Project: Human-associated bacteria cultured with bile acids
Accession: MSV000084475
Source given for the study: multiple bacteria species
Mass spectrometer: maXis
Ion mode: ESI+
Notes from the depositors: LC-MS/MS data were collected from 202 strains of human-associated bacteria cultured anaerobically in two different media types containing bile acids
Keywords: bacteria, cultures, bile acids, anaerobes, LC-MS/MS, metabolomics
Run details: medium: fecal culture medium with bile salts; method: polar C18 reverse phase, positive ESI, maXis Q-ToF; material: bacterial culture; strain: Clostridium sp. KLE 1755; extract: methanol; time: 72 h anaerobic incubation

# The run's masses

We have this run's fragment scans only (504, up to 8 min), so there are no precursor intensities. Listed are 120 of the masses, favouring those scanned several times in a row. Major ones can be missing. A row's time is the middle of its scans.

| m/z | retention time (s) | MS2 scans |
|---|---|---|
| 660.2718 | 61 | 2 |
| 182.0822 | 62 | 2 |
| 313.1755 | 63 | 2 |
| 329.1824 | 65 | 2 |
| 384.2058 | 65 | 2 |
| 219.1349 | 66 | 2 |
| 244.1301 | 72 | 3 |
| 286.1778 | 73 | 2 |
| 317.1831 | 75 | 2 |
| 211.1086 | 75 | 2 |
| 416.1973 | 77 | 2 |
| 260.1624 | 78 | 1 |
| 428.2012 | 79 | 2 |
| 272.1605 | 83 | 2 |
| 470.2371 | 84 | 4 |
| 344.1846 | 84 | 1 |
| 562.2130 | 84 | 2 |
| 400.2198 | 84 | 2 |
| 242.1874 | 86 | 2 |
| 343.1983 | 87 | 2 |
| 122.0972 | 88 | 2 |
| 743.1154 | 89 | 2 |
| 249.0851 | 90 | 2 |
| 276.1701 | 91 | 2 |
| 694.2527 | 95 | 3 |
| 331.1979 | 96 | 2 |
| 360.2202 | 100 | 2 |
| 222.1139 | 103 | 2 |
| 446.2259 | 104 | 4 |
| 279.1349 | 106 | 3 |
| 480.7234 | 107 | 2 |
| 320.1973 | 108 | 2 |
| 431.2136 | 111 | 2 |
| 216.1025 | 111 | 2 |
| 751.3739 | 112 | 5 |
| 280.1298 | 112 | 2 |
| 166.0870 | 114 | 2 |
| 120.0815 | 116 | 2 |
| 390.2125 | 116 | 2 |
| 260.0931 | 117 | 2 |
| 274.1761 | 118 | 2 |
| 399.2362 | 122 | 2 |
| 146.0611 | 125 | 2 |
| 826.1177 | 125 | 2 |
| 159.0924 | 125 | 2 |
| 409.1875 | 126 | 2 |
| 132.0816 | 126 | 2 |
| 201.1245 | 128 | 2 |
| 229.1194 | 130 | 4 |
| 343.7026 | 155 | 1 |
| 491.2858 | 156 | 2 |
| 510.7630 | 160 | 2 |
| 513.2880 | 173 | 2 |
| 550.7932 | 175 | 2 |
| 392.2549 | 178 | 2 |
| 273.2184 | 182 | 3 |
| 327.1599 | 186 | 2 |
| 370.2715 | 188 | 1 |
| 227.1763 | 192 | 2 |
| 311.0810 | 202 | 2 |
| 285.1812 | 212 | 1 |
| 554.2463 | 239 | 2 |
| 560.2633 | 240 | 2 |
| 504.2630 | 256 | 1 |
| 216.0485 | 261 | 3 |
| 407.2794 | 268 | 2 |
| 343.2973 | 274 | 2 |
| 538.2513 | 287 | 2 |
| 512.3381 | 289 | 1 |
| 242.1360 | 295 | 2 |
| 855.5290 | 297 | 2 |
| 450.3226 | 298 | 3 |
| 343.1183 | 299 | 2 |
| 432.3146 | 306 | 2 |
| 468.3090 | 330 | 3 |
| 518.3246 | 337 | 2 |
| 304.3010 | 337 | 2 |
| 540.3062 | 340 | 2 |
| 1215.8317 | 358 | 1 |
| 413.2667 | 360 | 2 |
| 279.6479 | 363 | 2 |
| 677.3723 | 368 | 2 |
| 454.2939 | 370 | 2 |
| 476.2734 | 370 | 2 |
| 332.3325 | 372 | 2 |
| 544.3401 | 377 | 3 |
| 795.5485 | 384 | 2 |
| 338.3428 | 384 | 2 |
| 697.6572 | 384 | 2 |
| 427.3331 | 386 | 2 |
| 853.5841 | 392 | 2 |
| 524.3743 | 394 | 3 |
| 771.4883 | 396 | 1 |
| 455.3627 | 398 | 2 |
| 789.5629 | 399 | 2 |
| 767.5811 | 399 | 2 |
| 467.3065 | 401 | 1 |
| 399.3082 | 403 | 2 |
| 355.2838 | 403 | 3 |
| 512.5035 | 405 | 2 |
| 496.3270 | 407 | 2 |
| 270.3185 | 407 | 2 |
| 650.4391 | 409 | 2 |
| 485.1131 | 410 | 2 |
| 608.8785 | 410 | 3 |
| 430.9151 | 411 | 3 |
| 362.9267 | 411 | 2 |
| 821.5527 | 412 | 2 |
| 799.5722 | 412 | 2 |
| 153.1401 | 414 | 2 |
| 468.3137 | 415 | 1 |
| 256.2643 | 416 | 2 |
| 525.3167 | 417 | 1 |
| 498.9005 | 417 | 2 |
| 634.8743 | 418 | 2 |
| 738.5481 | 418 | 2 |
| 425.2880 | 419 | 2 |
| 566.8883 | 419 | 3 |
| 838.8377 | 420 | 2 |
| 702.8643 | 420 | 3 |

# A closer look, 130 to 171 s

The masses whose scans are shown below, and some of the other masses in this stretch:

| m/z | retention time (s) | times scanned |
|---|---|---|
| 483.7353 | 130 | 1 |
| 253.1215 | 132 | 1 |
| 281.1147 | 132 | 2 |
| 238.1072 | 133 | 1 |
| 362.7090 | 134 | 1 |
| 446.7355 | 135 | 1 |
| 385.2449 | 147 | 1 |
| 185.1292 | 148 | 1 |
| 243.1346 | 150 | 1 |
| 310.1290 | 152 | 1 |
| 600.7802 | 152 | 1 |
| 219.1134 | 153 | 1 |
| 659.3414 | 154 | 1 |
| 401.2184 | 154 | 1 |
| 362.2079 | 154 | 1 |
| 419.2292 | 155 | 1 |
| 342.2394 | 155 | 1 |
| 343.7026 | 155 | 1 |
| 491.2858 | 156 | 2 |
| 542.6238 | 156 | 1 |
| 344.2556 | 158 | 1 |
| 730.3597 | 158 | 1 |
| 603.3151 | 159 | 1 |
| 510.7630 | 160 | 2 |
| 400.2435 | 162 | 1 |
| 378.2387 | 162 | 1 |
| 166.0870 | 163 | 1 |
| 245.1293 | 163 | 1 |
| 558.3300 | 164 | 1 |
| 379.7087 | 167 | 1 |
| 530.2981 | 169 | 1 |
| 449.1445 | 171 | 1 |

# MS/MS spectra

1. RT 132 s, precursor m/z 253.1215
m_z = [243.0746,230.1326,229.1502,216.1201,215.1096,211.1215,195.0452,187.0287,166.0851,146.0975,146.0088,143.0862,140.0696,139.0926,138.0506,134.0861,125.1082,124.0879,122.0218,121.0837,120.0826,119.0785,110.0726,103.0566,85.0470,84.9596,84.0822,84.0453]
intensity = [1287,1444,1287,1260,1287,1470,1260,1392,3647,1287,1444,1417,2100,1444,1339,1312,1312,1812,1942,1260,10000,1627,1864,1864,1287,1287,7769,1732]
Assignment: By mass alone: 143.0862 C11H11+, 125.1082 C7H13N2+. No confident formula. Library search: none.

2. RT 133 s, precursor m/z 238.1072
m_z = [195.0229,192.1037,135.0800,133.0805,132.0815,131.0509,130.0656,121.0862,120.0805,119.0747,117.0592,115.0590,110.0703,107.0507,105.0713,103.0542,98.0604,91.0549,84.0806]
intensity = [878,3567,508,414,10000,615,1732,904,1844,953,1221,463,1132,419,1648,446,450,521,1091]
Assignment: Tentatively 2-[(2-methoxyacetyl)amino]-3-phenylpropanoic acid, COCC(=O)NC(Cc1ccccc1)C(=O)O or a related isomer (C12H15NO4, [M+H]+). Likely class: Carboxylic acids and derivatives.
Peak formulas, by exact mass: 135.0800 C9H11O+; 132.0815 C9H10N+; 130.0656 C9H8N+; 120.0805 C8H10N+; 103.0542 C8H7+; 98.0604 C5H8NO+; 91.0549 C7H7+; 84.0806 C5H10N+
Ranked candidates for C12H15NO4 [M+H]+: 0.34 2-[(2-methoxyacetyl)amino]-3-phenylpropanoic acid, COCC(=O)NC(Cc1ccccc1)C(=O)O; 0.05 N-lactoyl-phenylalanine, CC(O)C(=O)NC(Cc1ccccc1)C(=O)O; 0.61 something else

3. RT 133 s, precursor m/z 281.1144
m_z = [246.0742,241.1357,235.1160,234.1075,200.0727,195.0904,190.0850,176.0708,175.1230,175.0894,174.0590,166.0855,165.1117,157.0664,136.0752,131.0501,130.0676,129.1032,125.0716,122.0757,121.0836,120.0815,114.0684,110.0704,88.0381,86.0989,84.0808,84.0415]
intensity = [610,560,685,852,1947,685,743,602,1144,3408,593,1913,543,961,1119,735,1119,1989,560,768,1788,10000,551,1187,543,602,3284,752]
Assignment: Tentatively Asp-Phe, NC(CC(=O)O)C(=O)NC(Cc1ccccc1)C(=O)O or a related isomer (C13H16N2O5, [M+H]+). Likely class: Carboxylic acids and derivatives.
Peak formulas, by exact mass: 176.0708 C10H10NO2+; 175.1230 C11H15N2+; 166.0855 C9H12NO2+; 136.0752 C8H10NO+; 131.0501 C9H7O+; 129.1032 C6H13N2O+; 125.0716 C6H9N2O+; 120.0815 C8H10N+; 84.0808 C5H10N+

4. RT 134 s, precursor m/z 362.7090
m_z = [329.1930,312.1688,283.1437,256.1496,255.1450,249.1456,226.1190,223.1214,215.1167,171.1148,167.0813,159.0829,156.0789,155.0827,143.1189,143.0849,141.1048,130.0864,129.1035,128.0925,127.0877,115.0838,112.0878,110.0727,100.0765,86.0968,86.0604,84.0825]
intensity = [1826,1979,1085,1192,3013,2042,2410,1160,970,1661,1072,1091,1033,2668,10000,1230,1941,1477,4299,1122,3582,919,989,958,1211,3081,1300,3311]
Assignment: By mass alone: 143.0849 C11H11+, 130.0864 C6H12NO2+, 100.0765 C5H10NO+, 86.0968 C5H12N+, 86.0604 C4H8NO+. No confident formula. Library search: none.

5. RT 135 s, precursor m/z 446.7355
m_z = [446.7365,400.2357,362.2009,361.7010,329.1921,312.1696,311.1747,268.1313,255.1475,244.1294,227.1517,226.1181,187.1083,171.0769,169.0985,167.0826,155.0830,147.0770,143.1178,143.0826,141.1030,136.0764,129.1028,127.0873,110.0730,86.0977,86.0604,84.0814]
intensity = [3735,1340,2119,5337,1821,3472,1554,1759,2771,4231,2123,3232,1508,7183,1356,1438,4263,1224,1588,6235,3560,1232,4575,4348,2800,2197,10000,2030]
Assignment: By mass alone: 141.1030 C7H13N2O+, 136.0764 C8H10NO+, 129.1028 C6H13N2O+, 127.0873 C6H11N2O+, 86.0604 C4H8NO+, 84.0814 C5H10N+. No confident formula. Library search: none.

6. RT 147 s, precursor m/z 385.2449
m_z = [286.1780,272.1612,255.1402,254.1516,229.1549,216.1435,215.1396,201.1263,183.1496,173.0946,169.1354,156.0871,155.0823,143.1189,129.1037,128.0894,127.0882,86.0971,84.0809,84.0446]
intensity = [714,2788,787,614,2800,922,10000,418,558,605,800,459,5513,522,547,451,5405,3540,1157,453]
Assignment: C18H33N4O5+; most likely C18H32N4O5 as [M+H]+. No structure assigned. Likely class: Polypeptides.
Peak formulas, by exact mass: 272.1612 C12H22N3O4+; 229.1549 C11H21N2O3+; 215.1396 C10H19N2O3+; 183.1496 C10H19N2O+; 155.0823 C7H11N2O2+; 86.0971 C5H12N+; 84.0809 C5H10N+; 84.0446 C4H6NO+
Ranked candidates for C18H32N4O5 [M+H]+: 0.09 CC(C)CC(N)C(=O)NCC(=O)N1CCCC1C(=O)NC(C(=O)O)C(C)C (in silico); 0.06 CCC(C)C(N)C(=O)NCC(=O)N1CCCC1C(=O)NC(C(=O)O)C(C)C (in silico); 0.85 something else

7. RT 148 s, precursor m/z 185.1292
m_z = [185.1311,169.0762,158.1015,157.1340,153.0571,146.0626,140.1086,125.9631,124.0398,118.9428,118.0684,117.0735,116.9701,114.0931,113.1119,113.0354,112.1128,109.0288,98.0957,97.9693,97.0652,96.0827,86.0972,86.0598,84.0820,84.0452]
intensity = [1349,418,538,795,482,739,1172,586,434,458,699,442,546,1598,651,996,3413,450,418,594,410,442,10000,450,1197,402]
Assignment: Tentative composition C9H17N2O2+. Likely class: Carboxylic acids and derivatives.
Peak formulas, by exact mass: 157.1340 C8H17N2O+ (CO lost); 113.0354 C4H5N2O2+ (C5H12 lost); 112.1128 C7H14N+ (C2H3NO2 lost); 98.0957 C6H12N+ (C3H5NO2 lost); 97.0652 C6H9O+ (C3H8N2O lost); 86.0972 C5H12N+ (C4H5NO2 lost); 86.0598 C4H8NO+ (C5H9NO lost); 84.0452 C4H6NO+

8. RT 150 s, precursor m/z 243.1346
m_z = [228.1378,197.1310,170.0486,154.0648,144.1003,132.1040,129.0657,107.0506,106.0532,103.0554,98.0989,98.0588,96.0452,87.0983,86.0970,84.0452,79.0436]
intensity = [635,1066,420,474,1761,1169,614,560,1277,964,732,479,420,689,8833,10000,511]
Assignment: C11H19N2O4+; most likely C11H18N2O4 as [M+H]+. No structure assigned. Likely class: Carboxylic acids and derivatives. This scan alone may not settle the call.
Peak formulas, by exact mass: 154.0648 C11H8N+; 129.0657 C5H9N2O2+; 106.0532 C6H6N2+•; 96.0452 C5H6NO+; 86.0970 C5H12N+; 84.0452 C4H6NO+
Ranked candidates for C11H18N2O4 [M+H]+: 0.13 Pyroglutamylleucine, CC(C)CC(NC(=O)C1CCC(=O)N1)C(=O)O; 0.87 something else

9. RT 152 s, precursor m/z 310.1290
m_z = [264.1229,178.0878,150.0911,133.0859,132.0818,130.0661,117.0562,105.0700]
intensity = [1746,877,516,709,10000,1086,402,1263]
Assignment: Ion formula C15H20NO6+; adduct and structure open. This scan alone may not settle the call.

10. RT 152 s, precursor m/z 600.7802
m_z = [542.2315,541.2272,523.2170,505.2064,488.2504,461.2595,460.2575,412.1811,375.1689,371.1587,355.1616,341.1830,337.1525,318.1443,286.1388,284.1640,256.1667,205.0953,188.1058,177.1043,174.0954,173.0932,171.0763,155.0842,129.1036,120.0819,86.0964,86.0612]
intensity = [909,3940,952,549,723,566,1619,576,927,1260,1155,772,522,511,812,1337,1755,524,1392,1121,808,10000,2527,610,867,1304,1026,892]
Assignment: By mass alone: 171.0763 C7H11N2O3+, 86.0964 C5H12N+. No confident formula. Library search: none.

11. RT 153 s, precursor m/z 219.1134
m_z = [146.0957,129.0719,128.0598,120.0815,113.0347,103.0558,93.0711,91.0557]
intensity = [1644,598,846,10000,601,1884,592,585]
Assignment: C12H15N2O2+; most likely C12H14N2O2 as [M+H]+. No structure assigned. This scan alone may not settle the call.
Peak formulas, by exact mass: 146.0957 C10H12N+ (C2H3NO2 lost); 120.0815 C8H10N+ (C4H5NO2 lost); 113.0347 C4H5N2O2+
Ranked candidates for C12H14N2O2 [M+H]+: 0.23 Cyclo(L-Phe-Ala), CC1NC(=O)C(Cc2ccccc2)NC1=O; 0.77 something else

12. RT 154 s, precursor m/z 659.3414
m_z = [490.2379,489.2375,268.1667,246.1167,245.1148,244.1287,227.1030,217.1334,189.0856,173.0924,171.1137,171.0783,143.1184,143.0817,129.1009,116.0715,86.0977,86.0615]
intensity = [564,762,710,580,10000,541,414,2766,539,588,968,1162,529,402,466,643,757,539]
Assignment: C32H47N6O9+; most likely C32H46N6O9 as [M+H]+. No structure assigned. This scan alone may not settle the call.
Peak formulas, by exact mass: 489.2375 C29H33N2O5+; 245.1148 C11H13N6O+; 244.1287 C10H18N3O4+; 217.1334 C13H17N2O+; 173.0924 C7H13N2O3+; 171.1137 C8H15N2O2+; 171.0783 C10H9N3+•; 143.1184 C7H15N2O+; 143.0817 C6H11N2O2+; 116.0715 C5H10NO2+
Ranked candidates for C32H46N6O9 [M+H]+: 0.19 CC(N)C(=O)N1CCCC1C(=O)NC(Cc1ccccc1)C(=O)N1CCCC1C(=O)NC(CCC(=O)O)C(=O)NC(C(=O)O)C(C)C (in silico); 0.81 something else

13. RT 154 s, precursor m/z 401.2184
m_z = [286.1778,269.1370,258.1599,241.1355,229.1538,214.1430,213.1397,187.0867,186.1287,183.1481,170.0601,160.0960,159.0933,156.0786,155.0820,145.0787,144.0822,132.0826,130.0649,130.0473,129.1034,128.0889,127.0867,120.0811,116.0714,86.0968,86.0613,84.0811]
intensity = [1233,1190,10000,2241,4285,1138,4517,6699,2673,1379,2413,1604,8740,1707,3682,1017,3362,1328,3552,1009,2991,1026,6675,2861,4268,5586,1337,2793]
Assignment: Tentatively CC(C)C(NC(=O)C(N)Cc1c[nH]c2ccccc12)C(=O)N1CCCC1C(=O)O or a related isomer (C21H28N4O4, [M+H]+). Likely class: Carboxylic acids and derivatives.
Peak formulas, by exact mass: 286.1778 C13H24N3O4+; 269.1370 C12H19N3O4+•; 258.1599 C15H20N3O+; 229.1538 C11H21N2O3+; 213.1397 C14H17N2+; 187.0867 C11H11N2O+; 186.1287 C13H16N+; 183.1481 C10H19N2O+; 170.0601 C11H8NO+; 155.0820 C7H11N2O2+; 130.0649 C9H8N+; 127.0867 C6H11N2O+; 120.0811 C8H10N+; 116.0714 C5H10NO2+; 86.0968 C5H12N+; 84.0811 C5H10N+
Ranked candidates for C21H28N4O4 [M+H]+: 0.31 CC(C)C(NC(=O)C(N)Cc1c[nH]c2ccccc12)C(=O)N1CCCC1C(=O)O; 0.69 something else

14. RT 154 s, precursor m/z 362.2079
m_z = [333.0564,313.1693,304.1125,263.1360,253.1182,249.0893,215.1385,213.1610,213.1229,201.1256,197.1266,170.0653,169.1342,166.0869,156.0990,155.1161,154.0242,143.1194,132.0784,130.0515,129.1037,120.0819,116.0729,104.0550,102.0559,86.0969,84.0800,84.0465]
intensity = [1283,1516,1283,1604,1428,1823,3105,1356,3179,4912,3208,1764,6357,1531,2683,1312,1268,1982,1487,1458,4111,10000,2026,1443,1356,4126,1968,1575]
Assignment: C19H28N3O4+; most likely C19H27N3O4 as [M+H]+. No structure assigned.

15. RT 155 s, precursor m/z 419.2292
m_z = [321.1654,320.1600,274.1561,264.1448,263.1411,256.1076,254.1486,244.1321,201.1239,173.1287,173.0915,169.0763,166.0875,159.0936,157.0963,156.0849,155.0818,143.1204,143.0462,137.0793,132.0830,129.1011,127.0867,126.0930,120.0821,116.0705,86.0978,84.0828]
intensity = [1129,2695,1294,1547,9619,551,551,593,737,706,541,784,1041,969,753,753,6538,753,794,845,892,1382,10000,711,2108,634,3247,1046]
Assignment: Ion formula C21H31N4O5+; adduct and structure open. This scan alone may not settle the call.

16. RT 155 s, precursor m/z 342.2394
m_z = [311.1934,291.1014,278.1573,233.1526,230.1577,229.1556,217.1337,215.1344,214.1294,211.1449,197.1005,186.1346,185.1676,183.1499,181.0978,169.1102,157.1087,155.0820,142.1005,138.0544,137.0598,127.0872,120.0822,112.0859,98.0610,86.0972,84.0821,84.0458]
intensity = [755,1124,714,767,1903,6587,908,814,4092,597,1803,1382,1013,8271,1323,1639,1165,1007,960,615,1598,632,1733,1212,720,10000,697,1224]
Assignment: C17H32N3O4+; most likely C17H31N3O4 as [M+H]+. No structure assigned. Likely class: Carboxylic acids and derivatives.
Peak formulas, by exact mass: 233.1526 C15H21O2+; 229.1556 C11H21N2O3+; 211.1449 C11H19N2O2+; 183.1499 C10H19N2O+; 181.0978 C9H13N2O2+; 155.0820 C7H11N2O2+; 138.0544 C7H8NO2+; 137.0598 C8H9O2+; 127.0872 C6H11N2O+; 112.0859 C5H10N3+; 98.0610 C5H8NO+; 86.0972 C5H12N+
Ranked candidates for C17H31N3O4 [M+H]+: 0.16 Pro-Ile-Ile, CCC(C)C(NC(=O)C(NC(=O)C1CCCN1)C(C)CC)C(=O)O; 0.13 diprotin A, CCC(C)C(N)C(=O)N1CCCC1C(=O)NC(C(=O)O)C(C)CC; 0.07 Leu-Pro-Ile, CCC(C)C(NC(=O)C1CCCN1C(=O)C(N)CC(C)C)C(=O)O; 0.04 Ile-Pro-Leu, CCC(C)C(N)C(=O)N1CCCC1C(=O)NC(CC(C)C)C(=O)O; 0.60 something else

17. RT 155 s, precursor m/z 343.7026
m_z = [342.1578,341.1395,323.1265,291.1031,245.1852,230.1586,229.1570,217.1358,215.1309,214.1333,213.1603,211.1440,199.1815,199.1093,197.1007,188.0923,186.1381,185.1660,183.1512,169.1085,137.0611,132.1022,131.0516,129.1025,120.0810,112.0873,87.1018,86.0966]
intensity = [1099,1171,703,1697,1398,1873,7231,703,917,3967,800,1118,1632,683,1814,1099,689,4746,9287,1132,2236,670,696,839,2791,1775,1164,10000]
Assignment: By mass alone: 132.1022 C6H14NO2+, 129.1025 C6H13N2O+, 120.0810 C8H10N+, 86.0966 C5H12N+. No confident formula. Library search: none.

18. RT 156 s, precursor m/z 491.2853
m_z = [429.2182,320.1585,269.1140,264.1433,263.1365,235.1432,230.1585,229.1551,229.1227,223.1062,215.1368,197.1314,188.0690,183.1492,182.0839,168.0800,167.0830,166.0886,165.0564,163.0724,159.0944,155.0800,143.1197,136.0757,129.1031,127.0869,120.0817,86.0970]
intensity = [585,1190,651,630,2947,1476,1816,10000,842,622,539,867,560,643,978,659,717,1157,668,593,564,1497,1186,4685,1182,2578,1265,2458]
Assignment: Tentative composition C25H39N4O6+.
Peak formulas, by exact mass: 320.1585 C16H22N3O4+; 269.1140 C12H17N2O5+; 264.1433 C11H22NO6+; 235.1432 C13H19N2O2+; 229.1551 C11H21N2O3+; 229.1227 C15H17O2+; 197.1314 C15H17+; 183.1492 C10H19N2O+; 168.0800 C12H10N+; 136.0757 C8H10NO+; 129.1031 C6H13N2O+; 127.0869 C6H11N2O+; 120.0817 C8H10N+; 86.0970 C5H12N+
Ranked candidates for C25H38N4O6 [M+H]+: 0.23 tyrosyl-l-valyl-l-prolyl-l-leucine, CC(C)CC(NC(=O)C1CCCN1C(=O)C(NC(=O)C(N)Cc1ccc(O)cc1)C(C)C)C(=O)O; 0.03 CCC(C)C(NC(=O)C1CCCN1C(=O)C(NC(=O)C(N)Cc1ccc(O)cc1)C(C)C)C(=O)O (in silico); 0.74 something else

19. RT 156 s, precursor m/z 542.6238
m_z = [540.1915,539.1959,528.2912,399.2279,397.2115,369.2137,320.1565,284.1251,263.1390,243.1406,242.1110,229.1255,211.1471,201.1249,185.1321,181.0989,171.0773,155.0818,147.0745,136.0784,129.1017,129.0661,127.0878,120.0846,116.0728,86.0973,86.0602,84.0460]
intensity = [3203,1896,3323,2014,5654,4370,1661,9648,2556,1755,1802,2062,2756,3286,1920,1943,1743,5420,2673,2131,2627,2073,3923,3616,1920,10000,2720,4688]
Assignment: By mass alone: 86.0973 C5H12N+, 86.0602 C4H8NO+. No confident formula. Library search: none.

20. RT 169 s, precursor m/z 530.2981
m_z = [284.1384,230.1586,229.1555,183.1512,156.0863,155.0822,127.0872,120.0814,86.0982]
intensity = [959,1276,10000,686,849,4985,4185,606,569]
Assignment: C27H40N5O6+; most likely C27H39N5O6 as [M+H]+. No structure assigned. Likely class: Polypeptides.
Peak formulas, by exact mass: 284.1384 C16H18N3O2+; 229.1555 C11H21N2O3+; 155.0822 C7H11N2O2+; 127.0872 C6H11N2O+; 120.0814 C8H10N+
Ranked candidates for C27H39N5O6 [M+H]+: 0.49 CCC(C)C(NC(=O)C1CCCN1C(=O)C(Cc1ccccc1)NC(=O)C1CCCN1C(=O)CN)C(=O)O; 0.21 CC(C)CC(NC(=O)C1CCCN1C(=O)C(Cc1ccccc1)NC(=O)C1CCCN1C(=O)CN)C(=O)O; 0.30 something else

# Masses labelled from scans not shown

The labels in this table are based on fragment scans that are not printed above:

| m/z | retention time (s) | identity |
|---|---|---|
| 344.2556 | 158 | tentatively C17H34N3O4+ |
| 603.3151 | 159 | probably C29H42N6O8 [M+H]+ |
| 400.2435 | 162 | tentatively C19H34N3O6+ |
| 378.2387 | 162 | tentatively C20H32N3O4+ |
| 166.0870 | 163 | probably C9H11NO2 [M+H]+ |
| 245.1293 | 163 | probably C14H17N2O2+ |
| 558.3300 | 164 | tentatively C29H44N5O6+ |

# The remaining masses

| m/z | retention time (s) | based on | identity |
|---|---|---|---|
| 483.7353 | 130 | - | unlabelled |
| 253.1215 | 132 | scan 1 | unlabelled |
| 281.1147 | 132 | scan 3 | tentatively Asp-Phe or an isomer, C13H16N2O5 [M+H]+ |
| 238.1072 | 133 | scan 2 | tentatively 2-[(2-methoxyacetyl)amino]-3-phenylpropanoic acid or an isomer, C12H15NO4 [M+H]+ |
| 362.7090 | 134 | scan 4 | unlabelled |
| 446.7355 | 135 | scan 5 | unlabelled |
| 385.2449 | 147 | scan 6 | probably C18H32N4O5 [M+H]+ |
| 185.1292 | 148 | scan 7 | tentatively C9H17N2O2+ |
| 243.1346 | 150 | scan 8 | probably C11H18N2O4 [M+H]+ |
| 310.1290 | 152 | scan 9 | probably C15H20NO6+ |
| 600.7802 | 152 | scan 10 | unlabelled |
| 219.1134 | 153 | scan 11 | probably C12H14N2O2 [M+H]+ |
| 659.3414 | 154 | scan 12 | probably C32H46N6O9 [M+H]+ |
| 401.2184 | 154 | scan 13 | tentatively CC(C)C(NC(=O)C(N)Cc1c[nH]c2ccccc12)C(=O)N1CCCC1C(=O)O or an isomer, C21H28N4O4 [M+H]+ |
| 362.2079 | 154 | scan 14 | probably C19H27N3O4 [M+H]+ |
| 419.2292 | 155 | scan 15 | probably C21H31N4O5+ |
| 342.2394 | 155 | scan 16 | probably C17H31N3O4 [M+H]+ |
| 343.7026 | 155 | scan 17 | unlabelled |
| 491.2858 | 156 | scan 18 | tentatively C25H39N4O6+ |
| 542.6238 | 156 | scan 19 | unlabelled |
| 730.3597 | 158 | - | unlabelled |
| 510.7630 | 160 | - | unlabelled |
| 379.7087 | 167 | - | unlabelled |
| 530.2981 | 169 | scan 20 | probably C27H39N5O6 [M+H]+ |
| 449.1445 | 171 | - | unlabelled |